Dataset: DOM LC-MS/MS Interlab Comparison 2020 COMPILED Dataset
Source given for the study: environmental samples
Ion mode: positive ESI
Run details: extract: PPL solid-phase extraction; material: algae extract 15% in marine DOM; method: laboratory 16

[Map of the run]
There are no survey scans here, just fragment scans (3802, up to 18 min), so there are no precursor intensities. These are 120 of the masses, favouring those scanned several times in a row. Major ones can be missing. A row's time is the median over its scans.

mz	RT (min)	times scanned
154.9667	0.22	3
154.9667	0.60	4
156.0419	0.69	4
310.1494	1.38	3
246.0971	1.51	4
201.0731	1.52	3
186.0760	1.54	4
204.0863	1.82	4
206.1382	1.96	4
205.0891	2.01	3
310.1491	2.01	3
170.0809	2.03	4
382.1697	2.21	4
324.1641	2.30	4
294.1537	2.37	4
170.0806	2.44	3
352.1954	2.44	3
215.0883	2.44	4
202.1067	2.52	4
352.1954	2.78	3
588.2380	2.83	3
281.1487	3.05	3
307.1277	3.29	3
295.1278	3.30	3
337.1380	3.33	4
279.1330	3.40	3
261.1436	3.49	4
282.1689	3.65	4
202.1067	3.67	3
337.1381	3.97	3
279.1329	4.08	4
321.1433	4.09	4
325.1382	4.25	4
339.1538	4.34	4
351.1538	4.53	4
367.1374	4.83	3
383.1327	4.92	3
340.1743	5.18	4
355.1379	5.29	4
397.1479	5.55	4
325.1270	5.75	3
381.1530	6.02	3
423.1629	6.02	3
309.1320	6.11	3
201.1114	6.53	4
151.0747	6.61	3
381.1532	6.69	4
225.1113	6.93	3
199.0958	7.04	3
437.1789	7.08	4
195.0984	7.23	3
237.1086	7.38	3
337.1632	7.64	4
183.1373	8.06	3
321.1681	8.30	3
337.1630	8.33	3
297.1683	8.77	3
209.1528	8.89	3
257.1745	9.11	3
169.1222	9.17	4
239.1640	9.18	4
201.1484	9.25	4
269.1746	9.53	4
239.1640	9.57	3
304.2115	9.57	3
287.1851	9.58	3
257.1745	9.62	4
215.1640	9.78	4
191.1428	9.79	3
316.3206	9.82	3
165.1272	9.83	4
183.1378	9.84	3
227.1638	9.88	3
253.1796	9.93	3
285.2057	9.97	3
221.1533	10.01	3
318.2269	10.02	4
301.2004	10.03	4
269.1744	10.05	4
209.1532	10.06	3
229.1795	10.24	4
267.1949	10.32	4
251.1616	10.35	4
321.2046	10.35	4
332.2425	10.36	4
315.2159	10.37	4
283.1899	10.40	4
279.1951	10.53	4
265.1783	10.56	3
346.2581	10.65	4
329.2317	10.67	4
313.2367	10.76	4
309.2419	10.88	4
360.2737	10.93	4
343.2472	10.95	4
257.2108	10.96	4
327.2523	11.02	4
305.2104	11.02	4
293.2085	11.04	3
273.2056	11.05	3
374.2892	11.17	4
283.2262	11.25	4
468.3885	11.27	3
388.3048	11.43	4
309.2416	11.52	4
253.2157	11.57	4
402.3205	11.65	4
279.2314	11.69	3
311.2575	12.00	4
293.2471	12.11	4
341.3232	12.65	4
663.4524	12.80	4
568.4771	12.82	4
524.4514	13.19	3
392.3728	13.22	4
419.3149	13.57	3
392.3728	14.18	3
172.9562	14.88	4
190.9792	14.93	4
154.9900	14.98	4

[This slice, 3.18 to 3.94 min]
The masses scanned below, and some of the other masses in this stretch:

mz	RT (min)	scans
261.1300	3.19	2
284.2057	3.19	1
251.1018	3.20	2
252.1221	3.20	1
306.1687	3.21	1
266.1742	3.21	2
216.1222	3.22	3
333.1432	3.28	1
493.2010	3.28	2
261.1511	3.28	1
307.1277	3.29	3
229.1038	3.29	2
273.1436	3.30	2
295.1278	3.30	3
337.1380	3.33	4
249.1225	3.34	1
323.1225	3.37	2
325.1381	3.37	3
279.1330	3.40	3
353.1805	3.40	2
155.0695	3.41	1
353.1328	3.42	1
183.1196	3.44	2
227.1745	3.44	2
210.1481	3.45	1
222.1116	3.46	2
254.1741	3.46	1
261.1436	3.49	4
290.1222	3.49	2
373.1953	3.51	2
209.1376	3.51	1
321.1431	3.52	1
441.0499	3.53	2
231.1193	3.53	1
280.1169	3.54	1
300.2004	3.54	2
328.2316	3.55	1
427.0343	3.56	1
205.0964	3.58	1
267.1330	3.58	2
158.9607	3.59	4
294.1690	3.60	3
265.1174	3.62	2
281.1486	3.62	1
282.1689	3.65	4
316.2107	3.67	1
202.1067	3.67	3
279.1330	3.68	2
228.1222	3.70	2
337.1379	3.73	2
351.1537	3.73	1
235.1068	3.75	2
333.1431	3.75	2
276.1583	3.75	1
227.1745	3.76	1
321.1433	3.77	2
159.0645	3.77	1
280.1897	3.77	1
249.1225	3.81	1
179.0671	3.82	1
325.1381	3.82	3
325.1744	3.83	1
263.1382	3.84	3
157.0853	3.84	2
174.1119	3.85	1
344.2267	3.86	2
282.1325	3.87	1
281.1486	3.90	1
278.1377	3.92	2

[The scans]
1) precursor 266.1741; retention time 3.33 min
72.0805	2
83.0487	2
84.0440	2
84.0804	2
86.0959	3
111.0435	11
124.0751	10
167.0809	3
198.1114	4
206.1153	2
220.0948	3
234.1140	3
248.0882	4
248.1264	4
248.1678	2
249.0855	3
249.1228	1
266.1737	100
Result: Best ion formula, uncertain: C15H24NO3+. Confidence 0.76.

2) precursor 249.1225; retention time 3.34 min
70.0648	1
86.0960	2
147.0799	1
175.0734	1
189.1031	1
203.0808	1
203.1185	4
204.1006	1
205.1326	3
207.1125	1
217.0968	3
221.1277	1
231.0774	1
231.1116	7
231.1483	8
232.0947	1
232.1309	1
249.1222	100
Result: Composition C13H17N2O3+; not identified further. Confidence 1.00.

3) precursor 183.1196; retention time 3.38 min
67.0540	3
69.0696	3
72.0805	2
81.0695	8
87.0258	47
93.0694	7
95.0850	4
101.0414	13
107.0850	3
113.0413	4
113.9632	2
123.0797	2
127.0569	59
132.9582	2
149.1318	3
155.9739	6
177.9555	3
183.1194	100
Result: Best ion formula, uncertain: C11H19S+. A better scan would help confirm this. Confidence 0.75.

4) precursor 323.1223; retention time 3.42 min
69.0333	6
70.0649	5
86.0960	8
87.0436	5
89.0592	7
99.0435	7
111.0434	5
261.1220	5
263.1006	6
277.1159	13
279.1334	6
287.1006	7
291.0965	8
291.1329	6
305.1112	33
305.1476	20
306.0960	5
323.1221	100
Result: Best ion formula, uncertain: C15H19N2O6+. A better scan would help confirm this. Confidence 0.79.

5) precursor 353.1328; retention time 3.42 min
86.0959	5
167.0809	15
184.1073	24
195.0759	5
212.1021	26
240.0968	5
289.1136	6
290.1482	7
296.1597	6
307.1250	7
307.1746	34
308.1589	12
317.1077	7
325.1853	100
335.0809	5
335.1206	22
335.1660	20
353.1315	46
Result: Best ion formula, uncertain: C16H21N2O7+. A better scan would help confirm this.

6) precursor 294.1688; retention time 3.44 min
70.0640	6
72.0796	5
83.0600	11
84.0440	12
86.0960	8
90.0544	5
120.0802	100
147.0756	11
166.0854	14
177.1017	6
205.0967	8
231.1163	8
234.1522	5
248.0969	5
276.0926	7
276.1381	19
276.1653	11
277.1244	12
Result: Candidate ion formulas, none certain: C16H24NO4+, score 0.24. Low-mass fragments fit 120.0802 C8H10N+, 90.0544 C3H8NO2+, 86.0960 C5H12N+, 84.0440 C4H6NO+, 83.0600 C4H7N2+.

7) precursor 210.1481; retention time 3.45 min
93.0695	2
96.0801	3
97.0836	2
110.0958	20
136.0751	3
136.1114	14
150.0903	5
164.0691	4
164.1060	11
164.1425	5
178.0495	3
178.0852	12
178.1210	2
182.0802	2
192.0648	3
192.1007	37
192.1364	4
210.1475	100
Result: Peaks explained: 136.1114 C9H14N+, 110.0958 C7H12N+. Composition C12H20NO2+; not identified further.

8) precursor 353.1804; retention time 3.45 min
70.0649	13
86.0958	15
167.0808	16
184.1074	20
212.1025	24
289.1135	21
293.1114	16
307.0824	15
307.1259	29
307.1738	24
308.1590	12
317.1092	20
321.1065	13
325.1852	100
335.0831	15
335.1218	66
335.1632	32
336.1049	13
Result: Losses from the precursor: CO to 325.1852, CH3NO to 308.1590, CH2O2 to 307.1738. Low-mass fragments fit 86.0958 C5H12N+, 70.0649 C4H8N+.

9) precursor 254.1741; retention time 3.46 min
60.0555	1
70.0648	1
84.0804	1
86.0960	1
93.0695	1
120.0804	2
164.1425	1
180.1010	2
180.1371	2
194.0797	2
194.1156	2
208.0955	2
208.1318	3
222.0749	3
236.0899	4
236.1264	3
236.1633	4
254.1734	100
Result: Composition C14H24NO3+; not identified further. This ion alone may not settle the call. Confidence 0.93.

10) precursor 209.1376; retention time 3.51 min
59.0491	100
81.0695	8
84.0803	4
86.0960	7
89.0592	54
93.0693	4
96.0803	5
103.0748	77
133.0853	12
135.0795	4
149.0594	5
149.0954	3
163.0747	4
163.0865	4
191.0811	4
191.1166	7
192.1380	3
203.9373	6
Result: Fragment formulas: 133.0853 C6H13O3+, 103.0748 C5H11O2+, 89.0592 C4H9O2+, 59.0491 C3H7O+. [M+H]+ of C9H20O5, probably COCCOCCOCCOCCO. Confidence 0.80.
Chance of each structure for C9H20O5 [M+H]+: COCCOCCOCCOCCO 0.80; not listed 0.20

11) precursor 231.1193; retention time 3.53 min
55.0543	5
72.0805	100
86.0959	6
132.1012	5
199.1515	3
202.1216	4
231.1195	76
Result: Appears at about the same time as scan 10, and together they fit one molecule, C9H20O5, as [M+H]+ there and [M+Na]+ here. So this ion is probably C9H20NaO5+.

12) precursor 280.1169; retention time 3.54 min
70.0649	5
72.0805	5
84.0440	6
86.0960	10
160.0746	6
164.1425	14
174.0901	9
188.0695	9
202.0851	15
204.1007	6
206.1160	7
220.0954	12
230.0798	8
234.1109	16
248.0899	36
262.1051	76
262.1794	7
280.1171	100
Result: Composition C14H18NO5+; not identified further. Confidence 1.00.

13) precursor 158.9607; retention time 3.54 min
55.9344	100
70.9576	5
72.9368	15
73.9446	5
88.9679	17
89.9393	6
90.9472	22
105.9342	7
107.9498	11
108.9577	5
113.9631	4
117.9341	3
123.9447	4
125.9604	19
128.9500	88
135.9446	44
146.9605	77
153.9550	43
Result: Reads as inorganic or metal-containing ion. Confidence 0.80.

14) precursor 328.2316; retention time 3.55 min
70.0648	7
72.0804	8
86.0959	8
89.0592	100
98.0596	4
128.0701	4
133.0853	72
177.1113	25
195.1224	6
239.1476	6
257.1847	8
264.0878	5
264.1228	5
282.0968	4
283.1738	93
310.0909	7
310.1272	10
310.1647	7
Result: Fragment formulas: 283.1738 C12H27O7+, 177.1113 C8H17O4+, 133.0853 C6H13O3+, 89.0592 C4H9O2+. [M+NH4]+ of C14H30O7; best candidate, uncertain: CCOCCOCCOCCOCCOCCOCCO. Confidence 0.59.
Chance of each structure for C14H30O7 [M+NH4]+: CCOCCOCCOCCOCCOCCOCCO 0.59; not listed 0.41

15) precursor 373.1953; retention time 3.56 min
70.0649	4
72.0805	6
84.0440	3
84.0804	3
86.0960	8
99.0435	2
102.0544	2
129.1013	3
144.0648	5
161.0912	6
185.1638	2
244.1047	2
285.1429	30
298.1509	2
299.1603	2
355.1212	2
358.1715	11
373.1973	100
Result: Best ion formula, uncertain: C17H29N2O7+. A better scan would help confirm this. Confidence 0.54.

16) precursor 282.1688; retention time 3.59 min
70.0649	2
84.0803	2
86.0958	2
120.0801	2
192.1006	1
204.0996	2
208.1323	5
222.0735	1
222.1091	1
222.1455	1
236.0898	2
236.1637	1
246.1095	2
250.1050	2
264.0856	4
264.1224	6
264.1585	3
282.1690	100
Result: Likely formula C15H23NO4 ([M+H]+, ion C15H24NO4+). Confidence 0.81.

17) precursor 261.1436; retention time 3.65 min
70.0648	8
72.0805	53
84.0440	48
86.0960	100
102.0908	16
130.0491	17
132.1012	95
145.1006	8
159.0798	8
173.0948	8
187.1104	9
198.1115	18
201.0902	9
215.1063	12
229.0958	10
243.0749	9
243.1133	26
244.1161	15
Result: Peaks explained: 132.1012 C6H14NO2+, 86.0960 C5H12N+, 72.0805 C4H10N+. Tentatively gamma-Glutamylleucine, CC(C)CC(NC(=O)CCC(N)C(=O)O)C(=O)O or a related isomer (C11H20N2O5, [M+H]+). Confidence 0.51.

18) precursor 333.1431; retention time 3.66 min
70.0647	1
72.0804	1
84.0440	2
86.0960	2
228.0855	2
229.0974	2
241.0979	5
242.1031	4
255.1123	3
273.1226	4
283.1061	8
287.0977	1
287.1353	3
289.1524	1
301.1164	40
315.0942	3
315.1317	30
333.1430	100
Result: Likely formula C17H20N2O5 ([M+H]+, ion C17H21N2O5+). Confidence 0.84.

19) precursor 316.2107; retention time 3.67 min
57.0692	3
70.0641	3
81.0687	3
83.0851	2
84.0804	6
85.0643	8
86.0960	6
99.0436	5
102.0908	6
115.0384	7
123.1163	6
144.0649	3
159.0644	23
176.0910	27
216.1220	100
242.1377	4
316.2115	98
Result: [M+H]+ of C16H29NO5; best candidate, uncertain: COC(=O)CCC(=O)OCCN1C(C)(C)CC(O)CC1(C)C. Confidence 0.65.
Chance of each structure for C16H29NO5 [M+H]+: COC(=O)CCC(=O)OCCN1C(C)(C)CC(O)CC1(C)C 0.65; C=C(CC(=O)OC)OOCCN1C(C)(C)CC(O)CC1(C)C 0.06; COC(=O)CCC(=O)OCCN1C(C)(C)CCC(O)C1(C)C 0.03; not listed 0.26

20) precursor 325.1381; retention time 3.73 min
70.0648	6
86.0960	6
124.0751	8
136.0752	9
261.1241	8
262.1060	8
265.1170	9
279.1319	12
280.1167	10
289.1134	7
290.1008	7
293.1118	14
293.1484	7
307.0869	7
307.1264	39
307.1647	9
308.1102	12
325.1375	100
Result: Composition C15H21N2O6+; not identified further. Confidence 0.99.

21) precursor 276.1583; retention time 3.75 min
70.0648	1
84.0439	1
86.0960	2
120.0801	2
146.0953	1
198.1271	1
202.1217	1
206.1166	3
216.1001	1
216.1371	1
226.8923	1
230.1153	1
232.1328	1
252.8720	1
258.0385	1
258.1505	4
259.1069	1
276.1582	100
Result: Best ion formula, uncertain: C16H22NO3+. Confidence 0.82.

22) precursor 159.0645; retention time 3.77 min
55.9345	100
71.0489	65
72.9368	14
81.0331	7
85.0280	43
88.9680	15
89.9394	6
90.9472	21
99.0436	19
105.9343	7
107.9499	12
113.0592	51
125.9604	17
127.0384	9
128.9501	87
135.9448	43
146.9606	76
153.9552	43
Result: Losses from the precursor: CH2O2 to 113.0592, C2H4O2 to 99.0436. Low-mass fragments fit 85.0280 C4H5O2+, 81.0331 C5H5O+, 71.0489 C4H7O+.

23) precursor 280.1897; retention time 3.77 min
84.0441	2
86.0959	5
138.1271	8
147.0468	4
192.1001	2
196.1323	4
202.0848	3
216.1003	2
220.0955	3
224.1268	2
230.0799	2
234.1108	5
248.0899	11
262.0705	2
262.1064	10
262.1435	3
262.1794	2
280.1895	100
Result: Peaks explained: 262.1794 C16H24NO2+, 196.1323 C11H18NO2+, 138.1271 C9H16N+, 86.0959 C5H12N+. Best ion formula, uncertain: C16H26NO3+.

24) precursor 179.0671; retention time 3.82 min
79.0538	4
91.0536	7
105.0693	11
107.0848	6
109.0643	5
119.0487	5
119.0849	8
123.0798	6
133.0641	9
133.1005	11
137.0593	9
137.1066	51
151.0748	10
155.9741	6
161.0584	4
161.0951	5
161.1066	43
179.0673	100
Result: Composition C8H12NaO3+; not identified further. This ion alone may not settle the call.

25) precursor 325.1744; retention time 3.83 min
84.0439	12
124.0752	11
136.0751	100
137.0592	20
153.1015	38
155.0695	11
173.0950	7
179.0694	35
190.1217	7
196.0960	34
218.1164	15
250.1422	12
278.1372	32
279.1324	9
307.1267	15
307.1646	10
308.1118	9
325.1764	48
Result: Fragment formulas: 179.0694 C10H11O3+, 153.1015 C8H13N2O+, 136.0751 C8H10NO+. Composition C16H25N2O5+; not identified further. Confidence 0.98.

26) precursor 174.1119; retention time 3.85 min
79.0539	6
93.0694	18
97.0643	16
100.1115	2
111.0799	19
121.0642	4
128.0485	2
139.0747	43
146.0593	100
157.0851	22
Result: Likely formula C8H12O3 ([M+NH4]+, ion C8H16NO3+). Confidence 0.95.

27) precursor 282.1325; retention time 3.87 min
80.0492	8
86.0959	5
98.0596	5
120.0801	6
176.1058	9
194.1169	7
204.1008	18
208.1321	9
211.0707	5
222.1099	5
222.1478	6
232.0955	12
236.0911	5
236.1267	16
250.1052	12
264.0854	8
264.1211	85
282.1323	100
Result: Likely formula C14H19NO5 ([M+H]+, ion C14H20NO5+). Confidence 0.93.

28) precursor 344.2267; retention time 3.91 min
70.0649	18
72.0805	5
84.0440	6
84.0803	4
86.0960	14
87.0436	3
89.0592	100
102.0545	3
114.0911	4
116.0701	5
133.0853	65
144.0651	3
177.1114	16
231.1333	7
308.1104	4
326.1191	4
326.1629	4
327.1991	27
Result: heptaethylene glycol, OCCOCCOCCOCCOCCOCCOCCO; C14H30O8, [M+NH4]+. No standard was run. Confidence 0.90.
Chance of each structure for C14H30O8 [M+NH4]+: heptaethylene glycol, OCCOCCOCCOCCOCCOCCOCCO 0.90; not listed 0.10

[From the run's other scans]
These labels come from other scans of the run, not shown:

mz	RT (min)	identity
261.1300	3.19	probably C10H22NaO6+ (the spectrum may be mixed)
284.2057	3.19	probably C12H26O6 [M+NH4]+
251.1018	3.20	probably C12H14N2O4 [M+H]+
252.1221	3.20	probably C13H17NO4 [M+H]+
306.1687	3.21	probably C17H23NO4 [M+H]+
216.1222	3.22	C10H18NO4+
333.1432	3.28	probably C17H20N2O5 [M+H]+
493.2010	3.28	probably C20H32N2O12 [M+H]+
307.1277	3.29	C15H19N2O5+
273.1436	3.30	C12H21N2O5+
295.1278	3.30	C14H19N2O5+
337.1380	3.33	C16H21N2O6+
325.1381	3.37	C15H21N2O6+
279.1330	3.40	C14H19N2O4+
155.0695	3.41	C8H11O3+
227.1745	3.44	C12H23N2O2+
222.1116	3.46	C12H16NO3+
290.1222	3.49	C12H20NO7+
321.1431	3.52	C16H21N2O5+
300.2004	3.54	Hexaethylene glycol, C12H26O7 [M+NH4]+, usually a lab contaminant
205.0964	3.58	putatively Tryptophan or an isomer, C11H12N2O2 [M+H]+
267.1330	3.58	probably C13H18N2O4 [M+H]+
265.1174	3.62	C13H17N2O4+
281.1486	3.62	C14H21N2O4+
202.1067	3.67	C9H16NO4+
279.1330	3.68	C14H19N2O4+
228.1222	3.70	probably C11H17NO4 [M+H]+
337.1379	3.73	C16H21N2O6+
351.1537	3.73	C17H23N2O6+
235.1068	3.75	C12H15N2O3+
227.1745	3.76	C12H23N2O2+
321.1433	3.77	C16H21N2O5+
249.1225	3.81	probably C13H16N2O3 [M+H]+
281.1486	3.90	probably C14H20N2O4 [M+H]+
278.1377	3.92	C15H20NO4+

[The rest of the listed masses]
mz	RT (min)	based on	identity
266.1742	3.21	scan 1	tentatively C15H24NO3+
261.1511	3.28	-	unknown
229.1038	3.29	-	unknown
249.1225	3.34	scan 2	C13H17N2O3+
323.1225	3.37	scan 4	tentatively C15H19N2O6+
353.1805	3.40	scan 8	unknown
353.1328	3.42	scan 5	tentatively C16H21N2O7+
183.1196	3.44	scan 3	tentatively C11H19S+
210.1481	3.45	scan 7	probably C12H20NO2+
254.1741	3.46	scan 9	probably C14H24NO3+
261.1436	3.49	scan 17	tentatively gamma-Glutamylleucine or an isomer, C11H20N2O5 [M+H]+
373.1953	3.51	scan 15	tentatively C17H29N2O7+
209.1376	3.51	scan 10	likely COCCOCCOCCOCCO, C9H20O5 [M+H]+, usually a lab contaminant
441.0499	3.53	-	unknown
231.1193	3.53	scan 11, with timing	probably [M+Na]+ of the molecule that gives 209.1376 (likely COCCOCCOCCOCCO), usually a lab contaminant
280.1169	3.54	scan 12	C14H18NO5+
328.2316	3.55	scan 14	tentatively CCOCCOCCOCCOCCOCCOCCO, C14H30O7 [M+NH4]+, usually a lab contaminant
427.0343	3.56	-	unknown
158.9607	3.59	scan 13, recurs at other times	probably an inorganic or metal-containing ion (perhaps background, or a peak's tail)
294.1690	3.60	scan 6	unknown
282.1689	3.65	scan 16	probably C15H23NO4 [M+H]+
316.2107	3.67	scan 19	tentatively COC(=O)CCC(=O)OCCN1C(C)(C)CC(O)CC1(C)C, C16H29NO5 [M+H]+, usually a lab contaminant
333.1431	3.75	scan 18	probably C17H20N2O5 [M+H]+
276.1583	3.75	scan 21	tentatively C16H22NO3+
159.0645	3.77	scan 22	unknown
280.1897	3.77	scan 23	tentatively C16H26NO3+
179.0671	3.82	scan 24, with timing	probably [M+Na]+ of the molecule that gives 174.1119 (C8H12O3)
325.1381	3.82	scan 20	C15H21N2O6+
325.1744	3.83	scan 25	C16H25N2O5+
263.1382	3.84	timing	probably [M+H-H2O]+ of the molecule that gives 281.1486 (C14H20N2O4)
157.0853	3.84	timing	probably [M+H]+ of the molecule that gives 174.1119 (C8H12O3)
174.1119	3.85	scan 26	probably C8H12O3 [M+NH4]+
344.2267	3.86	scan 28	heptaethylene glycol, C14H30O8 [M+NH4]+, usually a lab contaminant
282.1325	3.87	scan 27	probably C14H19NO5 [M+H]+

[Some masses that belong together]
- At 3.51 min, 2 masses probably come from one molecule, likely COCCOCCOCCOCCO (C9H20O5), usually a lab contaminant: 209.1376 [M+H]+ and 231.1193 [M+Na]+.
- At 3.85 min, 3 masses probably come from one molecule, C8H12O3: 174.1119 [M+NH4]+, 157.0853 [M+H]+ and 179.0671 [M+Na]+.
- At 3.90 min, 2 masses probably come from one molecule, C14H20N2O4: 281.1486 [M+H]+ and 263.1382 [M+H-H2O]+.